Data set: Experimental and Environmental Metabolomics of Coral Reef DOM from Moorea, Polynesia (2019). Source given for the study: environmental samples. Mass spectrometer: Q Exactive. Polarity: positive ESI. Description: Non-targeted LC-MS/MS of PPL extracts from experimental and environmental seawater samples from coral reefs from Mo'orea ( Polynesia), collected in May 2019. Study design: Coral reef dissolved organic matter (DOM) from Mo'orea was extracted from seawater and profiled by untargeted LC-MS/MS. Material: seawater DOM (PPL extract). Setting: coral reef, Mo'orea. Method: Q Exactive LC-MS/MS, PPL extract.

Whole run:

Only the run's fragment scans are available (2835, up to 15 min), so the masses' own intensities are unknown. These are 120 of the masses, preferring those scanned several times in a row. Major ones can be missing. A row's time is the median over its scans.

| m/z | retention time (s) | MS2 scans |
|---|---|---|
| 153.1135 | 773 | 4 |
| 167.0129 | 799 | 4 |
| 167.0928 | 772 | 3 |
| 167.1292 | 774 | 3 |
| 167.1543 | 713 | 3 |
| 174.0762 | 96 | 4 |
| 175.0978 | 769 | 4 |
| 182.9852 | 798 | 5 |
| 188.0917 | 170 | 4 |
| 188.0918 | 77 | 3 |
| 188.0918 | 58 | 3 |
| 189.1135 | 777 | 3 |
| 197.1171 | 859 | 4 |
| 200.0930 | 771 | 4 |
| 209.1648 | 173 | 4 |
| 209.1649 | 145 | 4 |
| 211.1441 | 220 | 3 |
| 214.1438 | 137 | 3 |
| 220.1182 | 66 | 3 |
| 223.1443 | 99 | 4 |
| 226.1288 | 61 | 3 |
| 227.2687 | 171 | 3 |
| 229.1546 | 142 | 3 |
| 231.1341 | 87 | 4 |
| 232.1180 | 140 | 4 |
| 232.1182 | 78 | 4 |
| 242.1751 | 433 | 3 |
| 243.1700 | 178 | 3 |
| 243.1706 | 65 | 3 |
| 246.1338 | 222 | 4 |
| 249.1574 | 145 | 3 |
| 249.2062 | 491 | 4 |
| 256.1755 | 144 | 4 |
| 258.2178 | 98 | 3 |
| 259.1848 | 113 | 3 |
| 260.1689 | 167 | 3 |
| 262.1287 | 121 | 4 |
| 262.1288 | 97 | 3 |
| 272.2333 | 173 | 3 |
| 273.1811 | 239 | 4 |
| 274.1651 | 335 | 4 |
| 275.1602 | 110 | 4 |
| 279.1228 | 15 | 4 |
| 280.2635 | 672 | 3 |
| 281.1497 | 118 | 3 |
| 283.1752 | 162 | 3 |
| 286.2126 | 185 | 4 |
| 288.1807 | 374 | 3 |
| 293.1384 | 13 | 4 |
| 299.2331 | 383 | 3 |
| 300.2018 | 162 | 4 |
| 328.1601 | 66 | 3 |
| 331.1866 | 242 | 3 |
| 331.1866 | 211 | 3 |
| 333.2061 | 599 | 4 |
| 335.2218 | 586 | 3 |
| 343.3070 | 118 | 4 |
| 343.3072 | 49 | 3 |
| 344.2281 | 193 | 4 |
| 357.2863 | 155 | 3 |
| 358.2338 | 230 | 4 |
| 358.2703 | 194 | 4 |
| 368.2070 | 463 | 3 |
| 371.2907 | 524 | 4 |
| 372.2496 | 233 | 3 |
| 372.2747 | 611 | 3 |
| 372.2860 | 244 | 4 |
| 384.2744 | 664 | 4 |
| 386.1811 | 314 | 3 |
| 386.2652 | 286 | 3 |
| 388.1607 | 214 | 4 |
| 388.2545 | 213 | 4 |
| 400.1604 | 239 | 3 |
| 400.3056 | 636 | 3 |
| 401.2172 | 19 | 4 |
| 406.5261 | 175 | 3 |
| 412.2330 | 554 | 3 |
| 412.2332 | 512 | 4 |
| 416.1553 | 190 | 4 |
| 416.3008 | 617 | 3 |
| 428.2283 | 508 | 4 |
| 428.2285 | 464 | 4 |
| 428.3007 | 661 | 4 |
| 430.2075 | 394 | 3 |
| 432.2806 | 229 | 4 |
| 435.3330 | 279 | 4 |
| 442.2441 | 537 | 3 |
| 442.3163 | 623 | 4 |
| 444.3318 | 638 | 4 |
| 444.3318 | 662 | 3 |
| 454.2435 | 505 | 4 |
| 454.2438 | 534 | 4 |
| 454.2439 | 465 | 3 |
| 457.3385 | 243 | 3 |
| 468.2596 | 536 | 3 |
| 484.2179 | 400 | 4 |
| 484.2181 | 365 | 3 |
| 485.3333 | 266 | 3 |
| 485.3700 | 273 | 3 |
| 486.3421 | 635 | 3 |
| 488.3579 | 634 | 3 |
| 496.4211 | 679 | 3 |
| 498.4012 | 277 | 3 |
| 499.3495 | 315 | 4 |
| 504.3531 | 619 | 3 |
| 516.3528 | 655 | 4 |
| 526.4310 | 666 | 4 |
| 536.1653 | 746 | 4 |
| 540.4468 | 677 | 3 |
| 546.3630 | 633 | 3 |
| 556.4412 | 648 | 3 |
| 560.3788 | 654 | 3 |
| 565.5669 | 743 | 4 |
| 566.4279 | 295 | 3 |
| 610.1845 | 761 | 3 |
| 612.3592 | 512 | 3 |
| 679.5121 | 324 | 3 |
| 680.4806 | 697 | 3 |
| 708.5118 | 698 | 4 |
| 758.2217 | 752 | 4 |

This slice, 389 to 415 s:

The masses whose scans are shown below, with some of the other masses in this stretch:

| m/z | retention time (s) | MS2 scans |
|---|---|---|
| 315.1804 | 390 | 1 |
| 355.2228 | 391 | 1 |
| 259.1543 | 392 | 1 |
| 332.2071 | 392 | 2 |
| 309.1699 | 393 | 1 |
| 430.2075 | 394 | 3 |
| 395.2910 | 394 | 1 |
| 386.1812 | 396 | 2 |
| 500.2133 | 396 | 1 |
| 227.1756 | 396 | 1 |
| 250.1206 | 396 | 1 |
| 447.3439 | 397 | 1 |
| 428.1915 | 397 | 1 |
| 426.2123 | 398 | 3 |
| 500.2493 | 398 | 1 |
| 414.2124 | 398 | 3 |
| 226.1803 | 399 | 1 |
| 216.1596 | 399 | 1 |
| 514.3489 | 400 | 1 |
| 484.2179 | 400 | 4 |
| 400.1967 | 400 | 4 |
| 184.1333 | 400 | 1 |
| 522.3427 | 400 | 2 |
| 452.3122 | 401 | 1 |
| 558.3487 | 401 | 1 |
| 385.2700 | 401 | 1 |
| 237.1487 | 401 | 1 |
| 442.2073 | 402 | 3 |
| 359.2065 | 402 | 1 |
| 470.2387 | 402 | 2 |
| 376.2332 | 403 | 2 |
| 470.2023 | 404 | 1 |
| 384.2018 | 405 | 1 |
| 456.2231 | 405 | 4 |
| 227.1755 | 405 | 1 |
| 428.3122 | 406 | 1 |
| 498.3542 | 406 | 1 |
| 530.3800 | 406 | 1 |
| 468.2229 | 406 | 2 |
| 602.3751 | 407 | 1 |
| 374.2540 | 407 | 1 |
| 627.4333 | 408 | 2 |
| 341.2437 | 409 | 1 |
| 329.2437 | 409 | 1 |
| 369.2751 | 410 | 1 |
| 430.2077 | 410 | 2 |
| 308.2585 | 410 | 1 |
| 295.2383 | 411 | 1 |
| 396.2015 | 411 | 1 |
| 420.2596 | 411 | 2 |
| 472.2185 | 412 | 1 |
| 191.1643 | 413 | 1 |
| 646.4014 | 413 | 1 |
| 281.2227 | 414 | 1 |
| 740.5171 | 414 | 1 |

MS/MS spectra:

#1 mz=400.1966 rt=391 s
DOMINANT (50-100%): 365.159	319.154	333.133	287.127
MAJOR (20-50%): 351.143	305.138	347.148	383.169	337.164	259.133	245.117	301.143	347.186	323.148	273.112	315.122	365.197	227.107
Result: C19H30NO8+; most likely C19H26O8 as [M+NH4]+. No structure assigned.
Peak formulas, by exact mass:
  383.169 = C19H27O8+ (loss of NH3)
  365.159 = C19H25O7+ (loss of H2O + NH3)
  351.143 = C18H23O7+
  347.148 = C19H23O6+ (loss of 2 H2O + NH3)
  337.164 = C18H25O6+ (loss of CH5NO2)
  333.133 = C18H21O6+
  323.148 = C17H23O6+ (loss of C2H7NO2)
  319.154 = C18H23O5+
  315.122 = C18H19O5+
  305.138 = C17H21O5+
  301.143 = C18H21O4+
  287.127 = C17H19O4+
  273.112 = C16H17O4+
  259.133 = C16H19O3+

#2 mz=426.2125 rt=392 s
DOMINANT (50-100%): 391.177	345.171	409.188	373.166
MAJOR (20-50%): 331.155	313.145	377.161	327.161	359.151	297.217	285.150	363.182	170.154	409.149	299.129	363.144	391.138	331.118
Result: Composition C21H32NO8+; not identified further.
Peak formulas, by exact mass:
  391.177 = C21H27O7+ (loss of H2O + NH3)
  373.166 = C21H25O6+ (loss of 2 H2O + NH3)
  363.144 = C19H23O7+
  345.171 = C20H25O5+
  331.155 = C19H23O5+
  331.118 = C18H19O6+
  285.150 = C18H21O3+
  170.154 = C10H20NO+

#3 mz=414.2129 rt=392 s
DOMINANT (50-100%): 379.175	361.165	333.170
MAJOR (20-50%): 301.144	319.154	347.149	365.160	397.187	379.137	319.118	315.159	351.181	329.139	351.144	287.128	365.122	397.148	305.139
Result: Composition C20H32NO8+; not identified further.
Peak formulas, by exact mass:
  397.187 = C20H29O8+ (loss of NH3)
  379.175 = C20H27O7+ (loss of H2O + NH3)
  365.160 = C19H25O7+
  361.165 = C20H25O6+ (loss of 2 H2O + NH3)
  351.181 = C19H27O6+ (loss of CH5NO2)
  351.144 = C18H23O7+
  347.149 = C19H23O6+
  333.170 = C19H25O5+
  329.139 = C19H21O5+
  319.154 = C18H23O5+
  319.118 = C17H19O6+
  315.159 = C19H23O4+
  305.139 = C17H21O5+
  301.144 = C18H21O4+
  287.128 = C17H19O4+

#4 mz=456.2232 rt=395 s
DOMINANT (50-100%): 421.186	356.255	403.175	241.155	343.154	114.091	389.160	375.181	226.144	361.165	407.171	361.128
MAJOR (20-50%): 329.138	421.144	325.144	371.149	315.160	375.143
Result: Composition C22H34NO9+; not identified further.
Peak formulas, by exact mass:
  421.186 = C22H29O8+ (loss of H2O + NH3)
  407.171 = C21H27O8+
  403.175 = C22H27O7+ (loss of 2 H2O + NH3)
  389.160 = C21H25O7+
  375.181 = C21H27O6+
  375.143 = C20H23O7+
  371.149 = C21H23O6+
  361.165 = C20H25O6+
  361.128 = C19H21O7+
  343.154 = C20H23O5+
  329.138 = C19H21O5+
  325.144 = C20H21O4+
  315.160 = C19H23O4+
  226.144 = C12H20NO3+

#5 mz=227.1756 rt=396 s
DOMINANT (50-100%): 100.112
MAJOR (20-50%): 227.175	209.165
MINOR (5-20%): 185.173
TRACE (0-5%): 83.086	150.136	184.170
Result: Composition C12H23N2O2+; not identified further.
Peak formulas, by exact mass:
  227.175 = C12H23N2O2+ precursor
  209.165 = C12H21N2O+ (loss of H2O)
  100.112 = C6H14N+
  83.086 = C6H11+

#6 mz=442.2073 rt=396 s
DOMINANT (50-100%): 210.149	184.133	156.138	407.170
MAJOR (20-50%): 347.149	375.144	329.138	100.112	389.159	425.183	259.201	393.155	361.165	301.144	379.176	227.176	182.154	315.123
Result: Composition C21H32NO9+; not identified further.
Peak formulas, by exact mass:
  407.170 = C21H27O8+ (loss of H2O + NH3)
  393.155 = C20H25O8+
  389.159 = C21H25O7+ (loss of 2 H2O + NH3)
  379.176 = C20H27O7+ (loss of CH5NO2)
  375.144 = C20H23O7+
  361.165 = C20H25O6+
  347.149 = C19H23O6+
  329.138 = C19H21O5+
  315.123 = C18H19O5+
  301.144 = C18H21O4+
  210.149 = C12H20NO2+
  184.133 = C10H18NO2+
  182.154 = C11H20NO+
  156.138 = C9H18NO+

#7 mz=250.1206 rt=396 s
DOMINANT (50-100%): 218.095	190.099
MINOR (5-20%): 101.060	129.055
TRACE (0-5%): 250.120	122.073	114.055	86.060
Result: C11H21ClNO3+; most likely C11H20ClNO3 as [M+H]+. No structure assigned.
Peak formulas, by exact mass:
  250.120 = C11H21ClNO3+ precursor
  218.095 = C10H17ClNO2+ (loss of CH4O)
  190.099 = C9H17ClNO+ (loss of C2H4O2)
  129.055 = C6H9O3+
  122.073 = C5H13ClN+
  114.055 = C5H8NO2+
  101.060 = C5H9O2+

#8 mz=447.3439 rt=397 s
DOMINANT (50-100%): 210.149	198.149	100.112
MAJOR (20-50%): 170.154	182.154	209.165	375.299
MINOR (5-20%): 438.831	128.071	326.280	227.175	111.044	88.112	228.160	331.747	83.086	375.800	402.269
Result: Ranked ion formulas (unconfirmed): C23H47N2O6+ 0.13. Fragments with one fitting formula: 170.154 C10H20NO+, 128.071 C6H10NO2+, 111.044 C6H7O2+, 100.112 C6H14N+, 88.112 C5H14N+, 83.086 C6H11+.

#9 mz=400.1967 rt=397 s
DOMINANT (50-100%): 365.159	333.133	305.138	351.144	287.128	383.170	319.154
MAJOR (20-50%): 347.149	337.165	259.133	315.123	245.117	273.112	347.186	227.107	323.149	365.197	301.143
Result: C19H30NO8+; most likely C19H26O8 as [M+NH4]+. No structure assigned.
Peak formulas, by exact mass:
  383.170 = C19H27O8+ (loss of NH3)
  365.159 = C19H25O7+ (loss of H2O + NH3)
  351.144 = C18H23O7+
  347.149 = C19H23O6+ (loss of 2 H2O + NH3)
  337.165 = C18H25O6+ (loss of CH5NO2)
  333.133 = C18H21O6+
  323.149 = C17H23O6+ (loss of C2H7NO2)
  319.154 = C18H23O5+
  315.123 = C18H19O5+
  305.138 = C17H21O5+
  301.143 = C18H21O4+
  287.128 = C17H19O4+
  273.112 = C16H17O4+
  259.133 = C16H19O3+

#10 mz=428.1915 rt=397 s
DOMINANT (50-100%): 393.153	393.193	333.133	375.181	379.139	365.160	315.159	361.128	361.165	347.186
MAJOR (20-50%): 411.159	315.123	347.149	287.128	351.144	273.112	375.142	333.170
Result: C20H30NO9+; most likely C20H26O9 as [M+NH4]+. No structure assigned.
Peak formulas, by exact mass:
  393.153 = C20H25O8+ (loss of H2O + NH3)
  379.139 = C19H23O8+
  365.160 = C19H25O7+ (loss of CH5NO2)
  361.128 = C19H21O7+
  351.144 = C18H23O7+ (loss of C2H7NO2)
  347.149 = C19H23O6+
  333.170 = C19H25O5+ (loss of CH5NO4)
  333.133 = C18H21O6+
  315.159 = C19H23O4+
  315.123 = C18H19O5+
  287.128 = C17H19O4+

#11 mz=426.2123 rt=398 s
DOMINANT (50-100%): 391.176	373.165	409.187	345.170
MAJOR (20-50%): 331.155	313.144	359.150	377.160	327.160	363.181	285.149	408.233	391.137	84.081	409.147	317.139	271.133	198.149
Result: Composition C21H32NO8+; not identified further.
Peak formulas, by exact mass:
  409.187 = C21H29O8+ (loss of NH3)
  391.176 = C21H27O7+ (loss of H2O + NH3)
  377.160 = C20H25O7+
  373.165 = C21H25O6+ (loss of 2 H2O + NH3)
  363.181 = C20H27O6+ (loss of CH5NO2)
  359.150 = C20H23O6+
  345.170 = C20H25O5+
  331.155 = C19H23O5+
  327.160 = C20H23O4+
  317.139 = C18H21O5+
  313.144 = C19H21O4+
  285.149 = C18H21O3+
  198.149 = C11H20NO2+

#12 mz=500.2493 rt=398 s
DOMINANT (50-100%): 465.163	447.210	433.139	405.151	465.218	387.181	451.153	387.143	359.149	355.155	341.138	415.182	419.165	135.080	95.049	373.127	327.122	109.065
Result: Composition C24H38NO10+; not identified further. A better scan would help confirm this.
Peak formulas, by exact mass:
  447.210 = C20H33NO10+•
  387.181 = C22H27O6+
  387.143 = C21H23O7+
  355.155 = C21H23O5+
  135.080 = C9H11O+
  109.065 = C7H9O+
  95.049 = C6H7O+

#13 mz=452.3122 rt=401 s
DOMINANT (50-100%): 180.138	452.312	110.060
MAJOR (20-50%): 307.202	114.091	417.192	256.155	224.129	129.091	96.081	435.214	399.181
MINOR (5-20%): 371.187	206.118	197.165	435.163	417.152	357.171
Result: Ion formula probably C24H42N3O5+.
Peak formulas, by exact mass:
  452.312 = C24H42N3O5+ precursor
  307.202 = C17H27N2O3+
  256.155 = C13H22NO4+
  224.129 = C12H18NO3+
  206.118 = C12H16NO2+
  197.165 = C11H21N2O+
  180.138 = C11H18NO+
  129.091 = C7H13O2+
  114.091 = C6H12NO+
  110.060 = C6H8NO+
  96.081 = C6H10N+

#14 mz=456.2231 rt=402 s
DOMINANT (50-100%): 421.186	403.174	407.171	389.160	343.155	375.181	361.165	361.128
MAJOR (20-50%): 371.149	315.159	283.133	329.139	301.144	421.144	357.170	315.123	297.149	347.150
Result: C22H34NO9+; most likely C22H30O9 as [M+NH4]+. No structure assigned.
Peak formulas, by exact mass:
  421.186 = C22H29O8+ (loss of H2O + NH3)
  407.171 = C21H27O8+
  403.174 = C22H27O7+ (loss of 2 H2O + NH3)
  389.160 = C21H25O7+
  375.181 = C21H27O6+
  371.149 = C21H23O6+
  361.165 = C20H25O6+
  361.128 = C19H21O7+
  357.170 = C21H25O5+
  347.150 = C19H23O6+
  343.155 = C20H23O5+
  329.139 = C19H21O5+
  315.159 = C19H23O4+
  297.149 = C19H21O3+

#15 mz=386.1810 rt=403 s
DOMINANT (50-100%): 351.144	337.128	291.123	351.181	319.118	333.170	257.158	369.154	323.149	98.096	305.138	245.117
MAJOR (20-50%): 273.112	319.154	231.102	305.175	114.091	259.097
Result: Composition C18H28NO8+; not identified further.
Peak formulas, by exact mass:
  369.154 = C18H25O8+ (loss of NH3)
  351.144 = C18H23O7+ (loss of H2O + NH3)
  337.128 = C17H21O7+
  323.149 = C17H23O6+ (loss of CH5NO2)
  319.118 = C17H19O6+
  305.138 = C17H21O5+
  291.123 = C16H19O5+
  273.112 = C16H17O4+
  259.097 = C15H15O4+
  245.117 = C15H17O3+

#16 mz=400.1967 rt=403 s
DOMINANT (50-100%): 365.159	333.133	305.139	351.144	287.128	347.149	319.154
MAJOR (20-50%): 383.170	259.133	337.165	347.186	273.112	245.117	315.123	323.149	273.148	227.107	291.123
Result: C19H30NO8+; most likely C19H26O8 as [M+NH4]+. No structure assigned.
Peak formulas, by exact mass:
  383.170 = C19H27O8+ (loss of NH3)
  365.159 = C19H25O7+ (loss of H2O + NH3)
  351.144 = C18H23O7+
  347.149 = C19H23O6+ (loss of 2 H2O + NH3)
  337.165 = C18H25O6+ (loss of CH5NO2)
  333.133 = C18H21O6+
  323.149 = C17H23O6+ (loss of C2H7NO2)
  319.154 = C18H23O5+
  315.123 = C18H19O5+
  305.139 = C17H21O5+
  291.123 = C16H19O5+
  287.128 = C17H19O4+
  273.148 = C17H21O3+
  273.112 = C16H17O4+
  259.133 = C16H19O3+

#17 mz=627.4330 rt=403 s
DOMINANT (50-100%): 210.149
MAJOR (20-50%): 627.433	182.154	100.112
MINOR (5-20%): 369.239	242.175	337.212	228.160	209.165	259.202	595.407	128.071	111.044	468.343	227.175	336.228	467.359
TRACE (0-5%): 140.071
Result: C32H59N4O8+; most likely C32H58N4O8 as [M+H]+. No structure assigned. Class: Fatty Acyls.
Peak formulas, by exact mass:
  627.433 = C32H59N4O8+ precursor
  595.407 = C31H55N4O7+ (loss of CH4O)
  468.343 = C25H46N3O5+
  369.239 = C19H33N2O5+
  337.212 = C18H29N2O4+
  336.228 = C18H30N3O3+
  259.202 = C13H27N2O3+
  242.175 = C13H24NO3+
  228.160 = C12H22NO3+
  227.175 = C12H23N2O2+
  210.149 = C12H20NO2+
  209.165 = C12H21N2O+
  182.154 = C11H20NO+
  140.071 = C7H10NO2+
  128.071 = C6H10NO2+
  111.044 = C6H7O2+
  100.112 = C6H14N+

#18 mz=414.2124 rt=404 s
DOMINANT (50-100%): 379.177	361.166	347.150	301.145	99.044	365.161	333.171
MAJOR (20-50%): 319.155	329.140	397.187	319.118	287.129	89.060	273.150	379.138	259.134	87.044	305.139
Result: C20H32NO8+; most likely C20H28O8 as [M+NH4]+. No structure assigned.
Peak formulas, by exact mass:
  397.187 = C20H29O8+ (loss of NH3)
  379.177 = C20H27O7+ (loss of H2O + NH3)
  361.166 = C20H25O6+ (loss of 2 H2O + NH3)
  347.150 = C19H23O6+
  333.171 = C19H25O5+
  329.140 = C19H21O5+
  319.155 = C18H23O5+
  319.118 = C17H19O6+
  305.139 = C17H21O5+
  301.145 = C18H21O4+
  287.129 = C17H19O4+
  273.150 = C17H21O3+
  99.044 = C5H7O2+
  89.060 = C4H9O2+
  87.044 = C4H7O2+

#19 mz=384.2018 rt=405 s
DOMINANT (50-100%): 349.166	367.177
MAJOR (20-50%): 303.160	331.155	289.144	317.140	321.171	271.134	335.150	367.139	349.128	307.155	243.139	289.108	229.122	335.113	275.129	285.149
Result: C19H30NO7+; most likely C19H26O7 as [M+NH4]+. No structure assigned.
Peak formulas, by exact mass:
  367.177 = C19H27O7+ (loss of NH3)
  349.166 = C19H25O6+ (loss of H2O + NH3)
  331.155 = C19H23O5+ (loss of 2 H2O + NH3)
  321.171 = C18H25O5+ (loss of CH5NO2)
  307.155 = C17H23O5+ (loss of C2H7NO2)
  303.160 = C18H23O4+
  289.144 = C17H21O4+
  285.149 = C18H21O3+
  271.134 = C17H19O3+
  243.139 = C16H19O2+

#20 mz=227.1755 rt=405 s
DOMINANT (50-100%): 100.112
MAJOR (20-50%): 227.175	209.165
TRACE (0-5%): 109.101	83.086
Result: Composition C12H23N2O2+; not identified further.
Peak formulas, by exact mass:
  227.175 = C12H23N2O2+ precursor
  209.165 = C12H21N2O+ (loss of H2O)
  109.101 = C8H13+
  100.112 = C6H14N+
  83.086 = C6H11+

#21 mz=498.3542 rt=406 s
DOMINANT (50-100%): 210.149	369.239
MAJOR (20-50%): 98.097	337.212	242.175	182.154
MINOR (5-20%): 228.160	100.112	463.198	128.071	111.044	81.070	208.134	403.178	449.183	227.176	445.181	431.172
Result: C26H48N3O6+; most likely C26H47N3O6 as [M+H]+. No structure assigned.
Peak formulas, by exact mass:
  369.239 = C19H33N2O5+
  337.212 = C18H29N2O4+
  242.175 = C13H24NO3+
  228.160 = C12H22NO3+
  227.176 = C12H23N2O2+
  210.149 = C12H20NO2+
  208.134 = C12H18NO2+
  182.154 = C11H20NO+
  128.071 = C6H10NO2+
  111.044 = C6H7O2+
  100.112 = C6H14N+
  98.097 = C6H12N+
  81.070 = C6H9+

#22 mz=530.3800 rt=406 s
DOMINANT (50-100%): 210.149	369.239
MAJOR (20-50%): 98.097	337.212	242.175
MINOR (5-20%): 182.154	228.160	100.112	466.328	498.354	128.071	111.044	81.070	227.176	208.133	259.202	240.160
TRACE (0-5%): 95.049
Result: Ranked ion formulas (unconfirmed): C27H52N3O7+ 0.58. If C27H52N3O7+: assigned ions: 498.354 C26H48N3O6+, 466.328 C25H44N3O5+, 369.239 C19H33N2O5+, 259.202 C13H27N2O3+, 242.175 C13H24NO3+, 240.160 C13H22NO3+, 228.160 C12H22NO3+, 227.176 C12H23N2O2+, 210.149 C12H20NO2+, 208.133 C12H18NO2+, 182.154 C11H20NO+, 128.071 C6H10NO2+, 111.044 C6H7O2+, 100.112 C6H14N+, 98.097 C6H12N+, 95.049 C6H7O+, 81.070 C6H9+. Precursor loses CH4O to 498.354.

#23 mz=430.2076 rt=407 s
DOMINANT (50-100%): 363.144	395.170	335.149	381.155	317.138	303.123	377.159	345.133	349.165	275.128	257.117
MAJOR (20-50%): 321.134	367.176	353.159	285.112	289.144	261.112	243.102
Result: C20H32NO9+; most likely C20H28O9 as [M+NH4]+. No structure assigned.
Peak formulas, by exact mass:
  395.170 = C20H27O8+ (loss of H2O + NH3)
  381.155 = C19H25O8+
  377.159 = C20H25O7+ (loss of 2 H2O + NH3)
  367.176 = C19H27O7+ (loss of CH5NO2)
  363.144 = C19H23O7+
  353.159 = C18H25O7+ (loss of C2H7NO2)
  349.165 = C19H25O6+
  345.133 = C19H21O6+
  335.149 = C18H23O6+
  321.134 = C17H21O6+
  317.138 = C18H21O5+
  303.123 = C17H19O5+
  289.144 = C17H21O4+
  285.112 = C17H17O4+

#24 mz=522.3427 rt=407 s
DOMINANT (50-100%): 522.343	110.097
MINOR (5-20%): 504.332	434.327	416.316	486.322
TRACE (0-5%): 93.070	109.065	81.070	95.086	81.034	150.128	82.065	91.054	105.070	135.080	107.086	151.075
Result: Composition C29H48NO7+; not identified further.
Peak formulas, by exact mass:
  522.343 = C29H48NO7+ precursor
  504.332 = C29H46NO6+ (loss of H2O)
  486.322 = C29H44NO5+ (loss of 2 H2O)
  434.327 = C26H44NO4+ (loss of C3H4O3)
  416.316 = C26H42NO3+
  110.097 = C7H12N+
  109.065 = C7H9O+
  93.070 = C7H9+

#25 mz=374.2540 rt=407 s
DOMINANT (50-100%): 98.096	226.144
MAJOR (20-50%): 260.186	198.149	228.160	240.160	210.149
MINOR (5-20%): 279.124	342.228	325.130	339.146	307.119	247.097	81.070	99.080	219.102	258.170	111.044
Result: Ranked ion formulas (unconfirmed): C19H36NO6+ 0.50. Precursor loses CH4O to 342.228. Fragments with one fitting formula: 111.044 C6H7O2+, 99.080 C6H11O+, 98.096 C6H12N+, 81.070 C6H9+.

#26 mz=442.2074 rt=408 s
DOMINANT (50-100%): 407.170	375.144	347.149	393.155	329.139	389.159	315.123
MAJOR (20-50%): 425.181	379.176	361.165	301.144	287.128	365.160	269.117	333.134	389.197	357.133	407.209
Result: C21H32NO9+; most likely C21H28O9 as [M+NH4]+. No structure assigned.
Peak formulas, by exact mass:
  425.181 = C21H29O9+ (loss of NH3)
  407.170 = C21H27O8+ (loss of H2O + NH3)
  393.155 = C20H25O8+
  389.159 = C21H25O7+ (loss of 2 H2O + NH3)
  379.176 = C20H27O7+ (loss of CH5NO2)
  375.144 = C20H23O7+
  365.160 = C19H25O7+ (loss of C2H7NO2)
  361.165 = C20H25O6+
  357.133 = C20H21O6+
  347.149 = C19H23O6+
  333.134 = C18H21O6+
  329.139 = C19H21O5+
  315.123 = C18H19O5+
  301.144 = C18H21O4+

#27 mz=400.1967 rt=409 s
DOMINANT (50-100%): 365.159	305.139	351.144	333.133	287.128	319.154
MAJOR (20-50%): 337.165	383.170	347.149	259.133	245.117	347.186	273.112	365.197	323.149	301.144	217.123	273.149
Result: C19H30NO8+; most likely C19H26O8 as [M+NH4]+. No structure assigned.
Peak formulas, by exact mass:
  383.170 = C19H27O8+ (loss of NH3)
  365.159 = C19H25O7+ (loss of H2O + NH3)
  351.144 = C18H23O7+
  347.149 = C19H23O6+ (loss of 2 H2O + NH3)
  337.165 = C18H25O6+ (loss of CH5NO2)
  333.133 = C18H21O6+
  323.149 = C17H23O6+ (loss of C2H7NO2)
  319.154 = C18H23O5+
  305.139 = C17H21O5+
  301.144 = C18H21O4+
  287.128 = C17H19O4+
  273.149 = C17H21O3+
  273.112 = C16H17O4+
  259.133 = C16H19O3+
  217.123 = C14H17O2+

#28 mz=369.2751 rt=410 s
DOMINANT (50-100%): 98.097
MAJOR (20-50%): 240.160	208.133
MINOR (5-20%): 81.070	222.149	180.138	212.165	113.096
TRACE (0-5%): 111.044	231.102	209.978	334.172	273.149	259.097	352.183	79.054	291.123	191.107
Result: C20H37N2O4+; most likely C20H36N2O4 as [M+H]+. No structure assigned. A better scan would help confirm this.
Peak formulas, by exact mass:
  240.160 = C13H22NO3+
  222.149 = C13H20NO2+
  212.165 = C12H22NO2+
  208.133 = C12H18NO2+
  180.138 = C11H18NO+
  113.096 = C7H13O+
  98.097 = C6H12N+
  81.070 = C6H9+

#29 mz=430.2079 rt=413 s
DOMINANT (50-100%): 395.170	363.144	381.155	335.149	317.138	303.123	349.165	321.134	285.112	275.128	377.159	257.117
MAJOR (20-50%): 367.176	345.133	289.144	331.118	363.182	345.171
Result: C20H32NO9+; most likely C20H28O9 as [M+NH4]+. No structure assigned.
Peak formulas, by exact mass:
  395.170 = C20H27O8+ (loss of H2O + NH3)
  381.155 = C19H25O8+
  377.159 = C20H25O7+ (loss of 2 H2O + NH3)
  367.176 = C19H27O7+ (loss of CH5NO2)
  363.144 = C19H23O7+
  349.165 = C19H25O6+
  345.133 = C19H21O6+
  335.149 = C18H23O6+
  331.118 = C18H19O6+
  321.134 = C17H21O6+
  317.138 = C18H21O5+
  303.123 = C17H19O5+
  289.144 = C17H21O4+
  285.112 = C17H17O4+

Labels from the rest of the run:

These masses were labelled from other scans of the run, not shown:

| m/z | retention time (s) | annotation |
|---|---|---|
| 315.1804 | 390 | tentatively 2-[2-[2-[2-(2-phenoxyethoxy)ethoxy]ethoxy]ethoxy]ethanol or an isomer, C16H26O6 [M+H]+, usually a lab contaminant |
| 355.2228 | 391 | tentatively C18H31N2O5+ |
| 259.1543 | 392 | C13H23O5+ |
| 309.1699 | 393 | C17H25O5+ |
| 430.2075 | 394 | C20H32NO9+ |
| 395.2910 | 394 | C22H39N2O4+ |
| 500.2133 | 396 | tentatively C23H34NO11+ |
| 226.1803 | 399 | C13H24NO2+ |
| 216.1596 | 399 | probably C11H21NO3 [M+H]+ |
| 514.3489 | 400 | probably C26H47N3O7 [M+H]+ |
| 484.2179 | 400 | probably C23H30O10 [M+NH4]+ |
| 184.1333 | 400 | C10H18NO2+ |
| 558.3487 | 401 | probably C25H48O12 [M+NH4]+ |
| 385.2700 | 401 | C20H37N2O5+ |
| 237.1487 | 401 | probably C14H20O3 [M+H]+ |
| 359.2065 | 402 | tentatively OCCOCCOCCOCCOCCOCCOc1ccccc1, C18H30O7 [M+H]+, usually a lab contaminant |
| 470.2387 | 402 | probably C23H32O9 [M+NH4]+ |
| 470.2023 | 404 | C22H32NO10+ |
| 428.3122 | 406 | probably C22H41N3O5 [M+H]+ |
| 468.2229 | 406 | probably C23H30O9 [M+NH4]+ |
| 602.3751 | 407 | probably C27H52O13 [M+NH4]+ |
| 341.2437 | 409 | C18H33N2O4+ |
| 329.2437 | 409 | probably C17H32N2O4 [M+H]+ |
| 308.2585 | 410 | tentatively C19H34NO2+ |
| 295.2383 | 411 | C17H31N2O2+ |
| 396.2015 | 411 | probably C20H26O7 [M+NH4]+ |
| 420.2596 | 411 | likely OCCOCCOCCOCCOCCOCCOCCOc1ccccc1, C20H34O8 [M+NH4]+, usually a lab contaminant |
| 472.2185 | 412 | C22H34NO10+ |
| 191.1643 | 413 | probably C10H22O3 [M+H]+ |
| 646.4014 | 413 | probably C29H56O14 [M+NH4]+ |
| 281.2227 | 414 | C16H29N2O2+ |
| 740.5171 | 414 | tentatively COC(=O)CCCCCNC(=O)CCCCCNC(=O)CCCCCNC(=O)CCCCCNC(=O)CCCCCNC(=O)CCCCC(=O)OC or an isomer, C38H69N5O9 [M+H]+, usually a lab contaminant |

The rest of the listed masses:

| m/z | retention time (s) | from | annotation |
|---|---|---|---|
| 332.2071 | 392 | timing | probably [M+NH4]+ of the molecule that gives 315.1804 (C16H26O6), usually a lab contaminant |
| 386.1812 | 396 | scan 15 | C18H28NO8+ |
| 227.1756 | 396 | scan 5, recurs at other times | C12H23N2O2+ (perhaps background, or a peak's tail) |
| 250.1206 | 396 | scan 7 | probably C11H20ClNO3 [M+H]+ |
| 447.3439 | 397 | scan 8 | unlabelled |
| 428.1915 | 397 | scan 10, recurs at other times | probably C20H26O9 [M+NH4]+ (perhaps background, or a peak's tail) |
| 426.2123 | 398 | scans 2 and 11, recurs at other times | C21H32NO8+ (perhaps background, or a peak's tail) |
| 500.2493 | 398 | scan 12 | probably C24H38NO10+ |
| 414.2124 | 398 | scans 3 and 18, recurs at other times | probably C20H28O8 [M+NH4]+ (perhaps background, or a peak's tail) |
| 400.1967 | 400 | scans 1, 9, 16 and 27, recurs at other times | probably C19H26O8 [M+NH4]+ (perhaps background, or a peak's tail) |
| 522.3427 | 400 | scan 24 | C29H48NO7+ |
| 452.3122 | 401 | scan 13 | tentatively C24H42N3O5+ |
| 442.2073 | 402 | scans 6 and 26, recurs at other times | probably C21H28O9 [M+NH4]+ (perhaps background, or a peak's tail) |
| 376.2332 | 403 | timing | probably [M+NH4]+ of the molecule that gives 359.2065 (tentatively OCCOCCOCCOCCOCCOCCOc1ccccc1), usually a lab contaminant |
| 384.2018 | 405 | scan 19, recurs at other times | probably C19H26O7 [M+NH4]+ (perhaps background, or a peak's tail) |
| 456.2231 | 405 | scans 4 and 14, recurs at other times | probably C22H30O9 [M+NH4]+ (perhaps background, or a peak's tail) |
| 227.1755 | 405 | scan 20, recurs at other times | C12H23N2O2+ (perhaps background, or a peak's tail) |
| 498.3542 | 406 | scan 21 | probably C26H47N3O6 [M+H]+ |
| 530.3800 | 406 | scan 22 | unlabelled |
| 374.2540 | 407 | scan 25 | unlabelled |
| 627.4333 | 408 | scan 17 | probably C32H58N4O8 [M+H]+ |
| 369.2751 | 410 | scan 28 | probably C20H36N2O4 [M+H]+ |
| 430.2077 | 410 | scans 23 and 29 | probably C20H28O9 [M+NH4]+ |

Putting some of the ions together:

- At 390 s, 2 masses probably come from one molecule, tentatively 2-[2-[2-[2-(2-phenoxyethoxy)ethoxy]ethoxy]ethoxy]ethanol or an isomer (C16H26O6), usually a lab contaminant: 315.1804 [M+H]+ and 332.2071 [M+NH4]+.
- At 402 s, 2 masses probably come from one molecule, tentatively OCCOCCOCCOCCOCCOCCOc1ccccc1 (C18H30O7), usually a lab contaminant: 359.2065 [M+H]+ and 376.2332 [M+NH4]+.